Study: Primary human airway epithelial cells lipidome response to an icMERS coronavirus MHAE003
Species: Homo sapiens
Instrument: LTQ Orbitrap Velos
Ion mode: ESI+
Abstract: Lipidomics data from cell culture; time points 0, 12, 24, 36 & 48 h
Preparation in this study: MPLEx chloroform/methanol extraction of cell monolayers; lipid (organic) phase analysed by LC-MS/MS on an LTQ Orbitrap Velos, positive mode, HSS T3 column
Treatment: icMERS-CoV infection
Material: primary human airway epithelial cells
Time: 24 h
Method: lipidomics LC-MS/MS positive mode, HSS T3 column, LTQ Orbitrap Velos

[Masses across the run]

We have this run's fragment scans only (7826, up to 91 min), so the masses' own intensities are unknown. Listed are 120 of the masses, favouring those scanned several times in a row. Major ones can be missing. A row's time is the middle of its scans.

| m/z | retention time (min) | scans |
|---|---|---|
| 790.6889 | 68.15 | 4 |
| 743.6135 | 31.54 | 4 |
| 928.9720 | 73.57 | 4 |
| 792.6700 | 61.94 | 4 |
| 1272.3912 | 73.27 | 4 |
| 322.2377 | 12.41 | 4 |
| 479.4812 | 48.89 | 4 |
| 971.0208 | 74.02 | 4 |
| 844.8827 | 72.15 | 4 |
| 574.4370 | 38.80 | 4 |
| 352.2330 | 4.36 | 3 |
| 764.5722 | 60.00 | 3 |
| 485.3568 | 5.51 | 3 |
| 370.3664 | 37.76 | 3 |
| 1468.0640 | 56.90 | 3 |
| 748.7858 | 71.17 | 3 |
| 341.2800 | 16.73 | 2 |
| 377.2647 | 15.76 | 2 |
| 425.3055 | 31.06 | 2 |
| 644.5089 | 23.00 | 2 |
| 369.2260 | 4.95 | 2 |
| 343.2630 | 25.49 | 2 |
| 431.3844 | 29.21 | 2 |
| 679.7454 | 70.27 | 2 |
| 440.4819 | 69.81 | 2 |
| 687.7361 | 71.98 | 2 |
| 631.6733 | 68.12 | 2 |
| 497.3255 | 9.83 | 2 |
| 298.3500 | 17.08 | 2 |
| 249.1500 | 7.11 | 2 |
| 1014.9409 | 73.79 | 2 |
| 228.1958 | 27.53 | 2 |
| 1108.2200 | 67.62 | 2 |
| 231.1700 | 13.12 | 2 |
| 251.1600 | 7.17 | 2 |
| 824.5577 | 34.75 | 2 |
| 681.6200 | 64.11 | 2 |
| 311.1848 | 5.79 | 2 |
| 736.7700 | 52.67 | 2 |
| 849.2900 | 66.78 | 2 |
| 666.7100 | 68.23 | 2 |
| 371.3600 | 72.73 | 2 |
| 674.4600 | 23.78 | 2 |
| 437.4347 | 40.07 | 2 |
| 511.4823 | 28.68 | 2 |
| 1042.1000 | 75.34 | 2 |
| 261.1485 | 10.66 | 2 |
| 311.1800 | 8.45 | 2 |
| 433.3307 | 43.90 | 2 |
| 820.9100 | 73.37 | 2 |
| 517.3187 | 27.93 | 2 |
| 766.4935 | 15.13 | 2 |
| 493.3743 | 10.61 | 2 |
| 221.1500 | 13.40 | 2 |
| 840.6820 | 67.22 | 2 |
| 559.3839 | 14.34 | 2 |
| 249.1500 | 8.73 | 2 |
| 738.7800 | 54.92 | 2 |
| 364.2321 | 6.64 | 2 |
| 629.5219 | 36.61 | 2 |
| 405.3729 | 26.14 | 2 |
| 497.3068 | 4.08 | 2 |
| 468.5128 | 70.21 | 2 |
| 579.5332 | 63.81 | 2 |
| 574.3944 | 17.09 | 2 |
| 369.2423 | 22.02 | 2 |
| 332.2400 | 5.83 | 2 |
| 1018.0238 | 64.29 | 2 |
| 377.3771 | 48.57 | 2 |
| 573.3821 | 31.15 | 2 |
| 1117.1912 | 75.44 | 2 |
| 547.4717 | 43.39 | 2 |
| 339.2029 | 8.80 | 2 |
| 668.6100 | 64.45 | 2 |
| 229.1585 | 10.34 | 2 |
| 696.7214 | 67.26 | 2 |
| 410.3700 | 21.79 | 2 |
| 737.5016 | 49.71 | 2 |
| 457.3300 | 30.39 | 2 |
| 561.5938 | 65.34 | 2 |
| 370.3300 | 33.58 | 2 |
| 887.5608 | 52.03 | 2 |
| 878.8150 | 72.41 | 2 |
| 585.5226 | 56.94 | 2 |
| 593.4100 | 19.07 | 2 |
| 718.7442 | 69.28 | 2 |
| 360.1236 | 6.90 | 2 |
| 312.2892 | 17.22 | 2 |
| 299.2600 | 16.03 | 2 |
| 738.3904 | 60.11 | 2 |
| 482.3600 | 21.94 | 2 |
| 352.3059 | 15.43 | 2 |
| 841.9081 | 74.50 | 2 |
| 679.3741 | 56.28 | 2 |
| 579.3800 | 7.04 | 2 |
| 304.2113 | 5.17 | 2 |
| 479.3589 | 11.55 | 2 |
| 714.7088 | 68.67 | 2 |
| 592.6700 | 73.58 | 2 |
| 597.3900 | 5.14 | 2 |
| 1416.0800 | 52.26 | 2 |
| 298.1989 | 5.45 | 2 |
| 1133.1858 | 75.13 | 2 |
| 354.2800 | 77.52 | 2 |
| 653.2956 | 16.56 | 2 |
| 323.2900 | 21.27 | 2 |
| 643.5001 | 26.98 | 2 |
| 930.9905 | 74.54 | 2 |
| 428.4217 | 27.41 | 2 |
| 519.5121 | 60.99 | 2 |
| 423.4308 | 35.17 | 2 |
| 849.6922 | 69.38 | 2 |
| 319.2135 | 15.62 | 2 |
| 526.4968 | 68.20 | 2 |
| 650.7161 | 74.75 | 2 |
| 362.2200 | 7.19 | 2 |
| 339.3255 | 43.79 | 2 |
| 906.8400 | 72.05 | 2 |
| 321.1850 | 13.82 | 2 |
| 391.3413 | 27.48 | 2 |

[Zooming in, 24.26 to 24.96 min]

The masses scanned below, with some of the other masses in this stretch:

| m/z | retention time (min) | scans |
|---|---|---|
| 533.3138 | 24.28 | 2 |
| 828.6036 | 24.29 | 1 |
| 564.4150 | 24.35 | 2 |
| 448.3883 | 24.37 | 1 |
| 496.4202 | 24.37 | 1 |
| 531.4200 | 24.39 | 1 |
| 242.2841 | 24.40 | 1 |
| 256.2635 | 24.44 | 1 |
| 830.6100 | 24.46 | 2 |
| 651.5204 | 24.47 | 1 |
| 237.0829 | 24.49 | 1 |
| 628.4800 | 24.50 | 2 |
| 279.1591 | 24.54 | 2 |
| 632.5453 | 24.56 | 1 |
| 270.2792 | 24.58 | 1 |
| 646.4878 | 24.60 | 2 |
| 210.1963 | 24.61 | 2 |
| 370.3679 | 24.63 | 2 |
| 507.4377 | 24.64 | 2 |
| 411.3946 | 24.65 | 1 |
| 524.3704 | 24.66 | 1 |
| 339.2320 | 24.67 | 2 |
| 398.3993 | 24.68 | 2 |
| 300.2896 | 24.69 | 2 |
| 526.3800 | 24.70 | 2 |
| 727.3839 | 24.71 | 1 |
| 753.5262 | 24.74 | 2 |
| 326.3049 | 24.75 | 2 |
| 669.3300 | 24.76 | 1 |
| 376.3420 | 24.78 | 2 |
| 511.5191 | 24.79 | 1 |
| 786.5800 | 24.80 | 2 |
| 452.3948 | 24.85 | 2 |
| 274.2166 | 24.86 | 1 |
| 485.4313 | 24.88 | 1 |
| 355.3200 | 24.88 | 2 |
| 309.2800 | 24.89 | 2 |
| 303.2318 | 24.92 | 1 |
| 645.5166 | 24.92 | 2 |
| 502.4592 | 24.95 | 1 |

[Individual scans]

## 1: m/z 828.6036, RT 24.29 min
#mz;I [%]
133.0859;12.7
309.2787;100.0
Tentatively CCCCCCCCC=CCCCCCCCC(=O)OCCOCCOCCOCCOCCOCCOCCOCCOCCOCCOCCOCCO or a related isomer (C42H82O14, [M+NH4]+).
Annotated peaks: 133.0859: C6H13O3+; 309.2787: C20H37O2+

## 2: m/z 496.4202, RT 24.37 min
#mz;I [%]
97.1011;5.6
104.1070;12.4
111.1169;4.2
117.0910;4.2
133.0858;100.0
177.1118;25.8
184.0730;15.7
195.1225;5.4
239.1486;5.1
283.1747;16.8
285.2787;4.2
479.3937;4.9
Tentatively 3,6,9,12,15,18-Hexaoxadotriacontan-1-ol, CCCCCCCCCCCCCCOCCOCCOCCOCCOCCOCCO or a related isomer (C26H54O7, [M+NH4]+). Class: Organooxygen compounds.
Ranked candidates for C26H54O7 [M+NH4]+: 3,6,9,12,15,18-Hexaoxadotriacontan-1-ol, CCCCCCCCCCCCCCOCCOCCOCCOCCOCCOCCO: 0.41; CCCCCCCCCCCCC(C)OCCOCCOCCOCCOCCOCCO (in silico): 0.07; something else: 0.52
Annotated peaks: 97.1011: C7H13+; 111.1169: C8H15+; 117.0910: C6H13O2+; 195.1225: C8H19O5+; 239.1486: C10H23O6+; 283.1747: C12H27O7+; 479.3937: C26H55O7+

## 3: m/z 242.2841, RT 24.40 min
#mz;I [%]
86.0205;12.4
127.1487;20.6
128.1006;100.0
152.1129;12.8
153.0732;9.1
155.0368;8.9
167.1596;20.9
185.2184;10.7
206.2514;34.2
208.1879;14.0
Tentative composition C16H36N+. Much of the strong signal is not assigned to this ion.

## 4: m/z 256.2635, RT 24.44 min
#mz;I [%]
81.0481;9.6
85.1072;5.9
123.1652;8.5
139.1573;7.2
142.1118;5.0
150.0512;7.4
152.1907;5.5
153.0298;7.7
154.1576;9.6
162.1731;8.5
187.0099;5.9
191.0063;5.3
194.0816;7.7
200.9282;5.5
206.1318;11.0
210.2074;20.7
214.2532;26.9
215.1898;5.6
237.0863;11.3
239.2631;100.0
The ion is C16H34NO+. A better scan would help confirm this.

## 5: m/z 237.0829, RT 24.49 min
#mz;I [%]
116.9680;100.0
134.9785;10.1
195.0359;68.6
Likely inorganic or metal-containing ion.

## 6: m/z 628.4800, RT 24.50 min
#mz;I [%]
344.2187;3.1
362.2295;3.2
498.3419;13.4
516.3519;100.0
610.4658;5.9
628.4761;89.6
Tentative formulas, best first: C35H66NO8+, score 0.38.

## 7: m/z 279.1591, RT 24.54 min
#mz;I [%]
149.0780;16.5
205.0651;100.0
The ion is C16H23O4+. A better scan would help confirm this. Much of the strong signal is not assigned to this ion.

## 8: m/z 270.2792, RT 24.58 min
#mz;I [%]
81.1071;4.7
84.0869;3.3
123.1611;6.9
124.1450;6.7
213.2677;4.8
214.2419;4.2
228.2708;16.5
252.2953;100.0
Tentative composition C17H36NO+. A better scan would help confirm this. Much of the strong signal is not assigned to this ion.

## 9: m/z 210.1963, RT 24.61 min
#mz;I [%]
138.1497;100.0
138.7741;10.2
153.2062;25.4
The ion is C12H24N3+. A better scan would help confirm this. Much of the strong signal is not assigned to this ion.

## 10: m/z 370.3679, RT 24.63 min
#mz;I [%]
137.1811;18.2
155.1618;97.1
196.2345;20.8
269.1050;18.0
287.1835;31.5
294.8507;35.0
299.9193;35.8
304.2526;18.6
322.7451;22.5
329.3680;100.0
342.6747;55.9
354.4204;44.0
Tentative composition C23H48NO2+. A better scan would help confirm this.

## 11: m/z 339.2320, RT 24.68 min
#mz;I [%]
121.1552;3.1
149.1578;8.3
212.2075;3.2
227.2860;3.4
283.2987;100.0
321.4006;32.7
The ion is C23H31O2+. A better scan would help confirm this. Much of the strong signal is not assigned to this ion.

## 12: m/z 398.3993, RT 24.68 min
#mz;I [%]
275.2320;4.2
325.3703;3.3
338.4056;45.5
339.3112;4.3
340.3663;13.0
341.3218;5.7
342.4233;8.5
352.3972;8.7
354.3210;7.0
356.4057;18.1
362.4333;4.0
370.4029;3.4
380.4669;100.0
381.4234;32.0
Tentative composition C25H52NO2+. A better scan would help confirm this. Much of the strong signal is not assigned to this ion.

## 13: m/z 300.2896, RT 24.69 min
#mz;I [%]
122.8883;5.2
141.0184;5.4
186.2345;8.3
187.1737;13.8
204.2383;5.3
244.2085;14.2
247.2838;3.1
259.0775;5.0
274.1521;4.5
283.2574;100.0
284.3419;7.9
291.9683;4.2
Tentative composition C18H38NO2+. Much of the strong signal is not assigned to this ion.

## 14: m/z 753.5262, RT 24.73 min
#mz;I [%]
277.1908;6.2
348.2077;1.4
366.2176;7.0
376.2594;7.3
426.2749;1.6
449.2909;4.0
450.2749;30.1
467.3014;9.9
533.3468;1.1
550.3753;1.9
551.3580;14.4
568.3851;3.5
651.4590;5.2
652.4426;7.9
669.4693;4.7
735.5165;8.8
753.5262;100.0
Mass differences fit H2O to 735.5165. Tentative formulas, best first: C41H73N2O10+, score 0.09.

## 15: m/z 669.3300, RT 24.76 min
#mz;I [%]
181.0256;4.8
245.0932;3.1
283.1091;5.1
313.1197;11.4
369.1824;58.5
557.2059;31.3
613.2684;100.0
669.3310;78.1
Mass differences fit C4H8 to 613.2684. Tentative formulas, best first: C41H46N2NaO5+, score 0.23.

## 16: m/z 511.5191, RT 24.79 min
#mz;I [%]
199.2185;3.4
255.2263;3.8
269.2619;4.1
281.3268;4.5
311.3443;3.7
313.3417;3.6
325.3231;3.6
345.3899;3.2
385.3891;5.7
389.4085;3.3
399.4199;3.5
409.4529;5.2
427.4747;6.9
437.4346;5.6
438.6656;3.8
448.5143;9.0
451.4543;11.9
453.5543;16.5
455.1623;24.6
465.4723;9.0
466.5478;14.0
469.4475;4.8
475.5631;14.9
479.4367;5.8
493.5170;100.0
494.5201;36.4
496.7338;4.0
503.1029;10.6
Tentative composition C32H67N2O2+. A better scan would help confirm this.

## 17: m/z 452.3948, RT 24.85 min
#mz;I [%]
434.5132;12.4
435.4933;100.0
Tentative composition C24H54NO6+. A better scan would help confirm this. Much of the strong signal is not assigned to this ion.

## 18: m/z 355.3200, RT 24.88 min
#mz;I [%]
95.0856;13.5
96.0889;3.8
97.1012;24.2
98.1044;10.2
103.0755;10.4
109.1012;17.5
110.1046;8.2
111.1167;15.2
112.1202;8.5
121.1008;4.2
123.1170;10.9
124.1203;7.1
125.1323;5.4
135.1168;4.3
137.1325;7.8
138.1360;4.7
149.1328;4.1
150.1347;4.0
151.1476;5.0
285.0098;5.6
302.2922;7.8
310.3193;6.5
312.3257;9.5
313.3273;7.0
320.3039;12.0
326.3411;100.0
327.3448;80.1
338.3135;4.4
Tentative composition C22H43O3+. A better scan would help confirm this.

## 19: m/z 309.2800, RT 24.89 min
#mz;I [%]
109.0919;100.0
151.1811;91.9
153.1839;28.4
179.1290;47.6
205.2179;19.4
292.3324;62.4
Tentative composition C20H37O2+. A better scan would help confirm this. Much of the strong signal is not assigned to this ion.

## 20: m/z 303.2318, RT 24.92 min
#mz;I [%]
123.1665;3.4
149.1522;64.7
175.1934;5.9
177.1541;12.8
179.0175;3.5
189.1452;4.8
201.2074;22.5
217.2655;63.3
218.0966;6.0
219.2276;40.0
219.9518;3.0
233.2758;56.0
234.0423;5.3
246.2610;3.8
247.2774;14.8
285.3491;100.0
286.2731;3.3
Tentative composition C20H31O2+. A better scan would help confirm this. Much of the strong signal is not assigned to this ion.

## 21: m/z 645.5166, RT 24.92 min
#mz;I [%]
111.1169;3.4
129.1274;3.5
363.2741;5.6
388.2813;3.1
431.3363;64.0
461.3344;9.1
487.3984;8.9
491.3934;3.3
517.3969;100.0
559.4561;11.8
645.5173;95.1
Likely inorganic or metal-containing ion. A better scan would help confirm this.

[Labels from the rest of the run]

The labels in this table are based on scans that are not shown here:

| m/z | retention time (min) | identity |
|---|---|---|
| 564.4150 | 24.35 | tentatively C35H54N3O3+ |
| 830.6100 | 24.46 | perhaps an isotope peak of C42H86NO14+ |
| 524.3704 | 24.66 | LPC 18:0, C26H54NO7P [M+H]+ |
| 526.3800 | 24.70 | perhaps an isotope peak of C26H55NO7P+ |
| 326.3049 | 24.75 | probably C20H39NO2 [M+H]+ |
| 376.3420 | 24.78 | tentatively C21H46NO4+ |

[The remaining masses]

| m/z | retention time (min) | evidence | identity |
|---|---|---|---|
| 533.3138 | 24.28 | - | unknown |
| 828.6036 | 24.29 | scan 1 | tentatively CCCCCCCCC=CCCCCCCCC(=O)OCCOCCOCCOCCOCCOCCOCCOCCOCCOCCOCCOCCO or an isomer, C42H82O14 [M+NH4]+, usually a lab contaminant |
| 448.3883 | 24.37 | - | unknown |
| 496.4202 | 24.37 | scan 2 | tentatively 3,6,9,12,15,18-Hexaoxadotriacontan-1-ol or an isomer, C26H54O7 [M+NH4]+, usually a lab contaminant |
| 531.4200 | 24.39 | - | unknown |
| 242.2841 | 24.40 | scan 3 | tentatively C16H36N+ (the spectrum may be mixed) |
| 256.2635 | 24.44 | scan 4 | probably C16H34NO+ |
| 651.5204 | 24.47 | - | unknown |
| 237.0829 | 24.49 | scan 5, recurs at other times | probably an inorganic or metal-containing ion (perhaps background, or a peak's tail) |
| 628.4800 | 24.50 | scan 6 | unknown |
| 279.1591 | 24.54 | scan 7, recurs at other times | probably C16H23O4+ (the spectrum may be mixed) (perhaps background, or a peak's tail) |
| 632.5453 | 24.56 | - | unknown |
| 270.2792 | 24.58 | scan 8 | tentatively C17H36NO+ (the spectrum may be mixed) |
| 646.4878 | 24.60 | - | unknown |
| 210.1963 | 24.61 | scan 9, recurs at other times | probably C12H24N3+ (the spectrum may be mixed) (perhaps background, or a peak's tail) |
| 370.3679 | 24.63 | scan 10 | tentatively C23H48NO2+ |
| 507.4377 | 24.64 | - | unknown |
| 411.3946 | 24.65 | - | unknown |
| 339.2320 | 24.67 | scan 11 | probably C23H31O2+ (the spectrum may be mixed) |
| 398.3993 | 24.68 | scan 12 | tentatively C25H52NO2+ (the spectrum may be mixed) |
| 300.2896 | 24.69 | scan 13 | tentatively C18H38NO2+ (the spectrum may be mixed) |
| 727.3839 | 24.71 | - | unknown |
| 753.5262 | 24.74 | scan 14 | unknown |
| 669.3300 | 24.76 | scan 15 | unknown |
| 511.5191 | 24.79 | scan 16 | tentatively C32H67N2O2+ |
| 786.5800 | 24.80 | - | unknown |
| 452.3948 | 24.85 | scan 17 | tentatively C24H54NO6+ (the spectrum may be mixed) |
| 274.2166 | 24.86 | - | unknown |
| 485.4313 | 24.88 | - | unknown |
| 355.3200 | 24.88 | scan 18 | tentatively C22H43O3+ |
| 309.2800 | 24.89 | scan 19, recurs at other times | tentatively C20H37O2+ (the spectrum may be mixed) (perhaps background, or a peak's tail) |
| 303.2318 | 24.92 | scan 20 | tentatively C20H31O2+ (the spectrum may be mixed) |
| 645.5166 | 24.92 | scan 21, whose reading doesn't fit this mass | unknown |
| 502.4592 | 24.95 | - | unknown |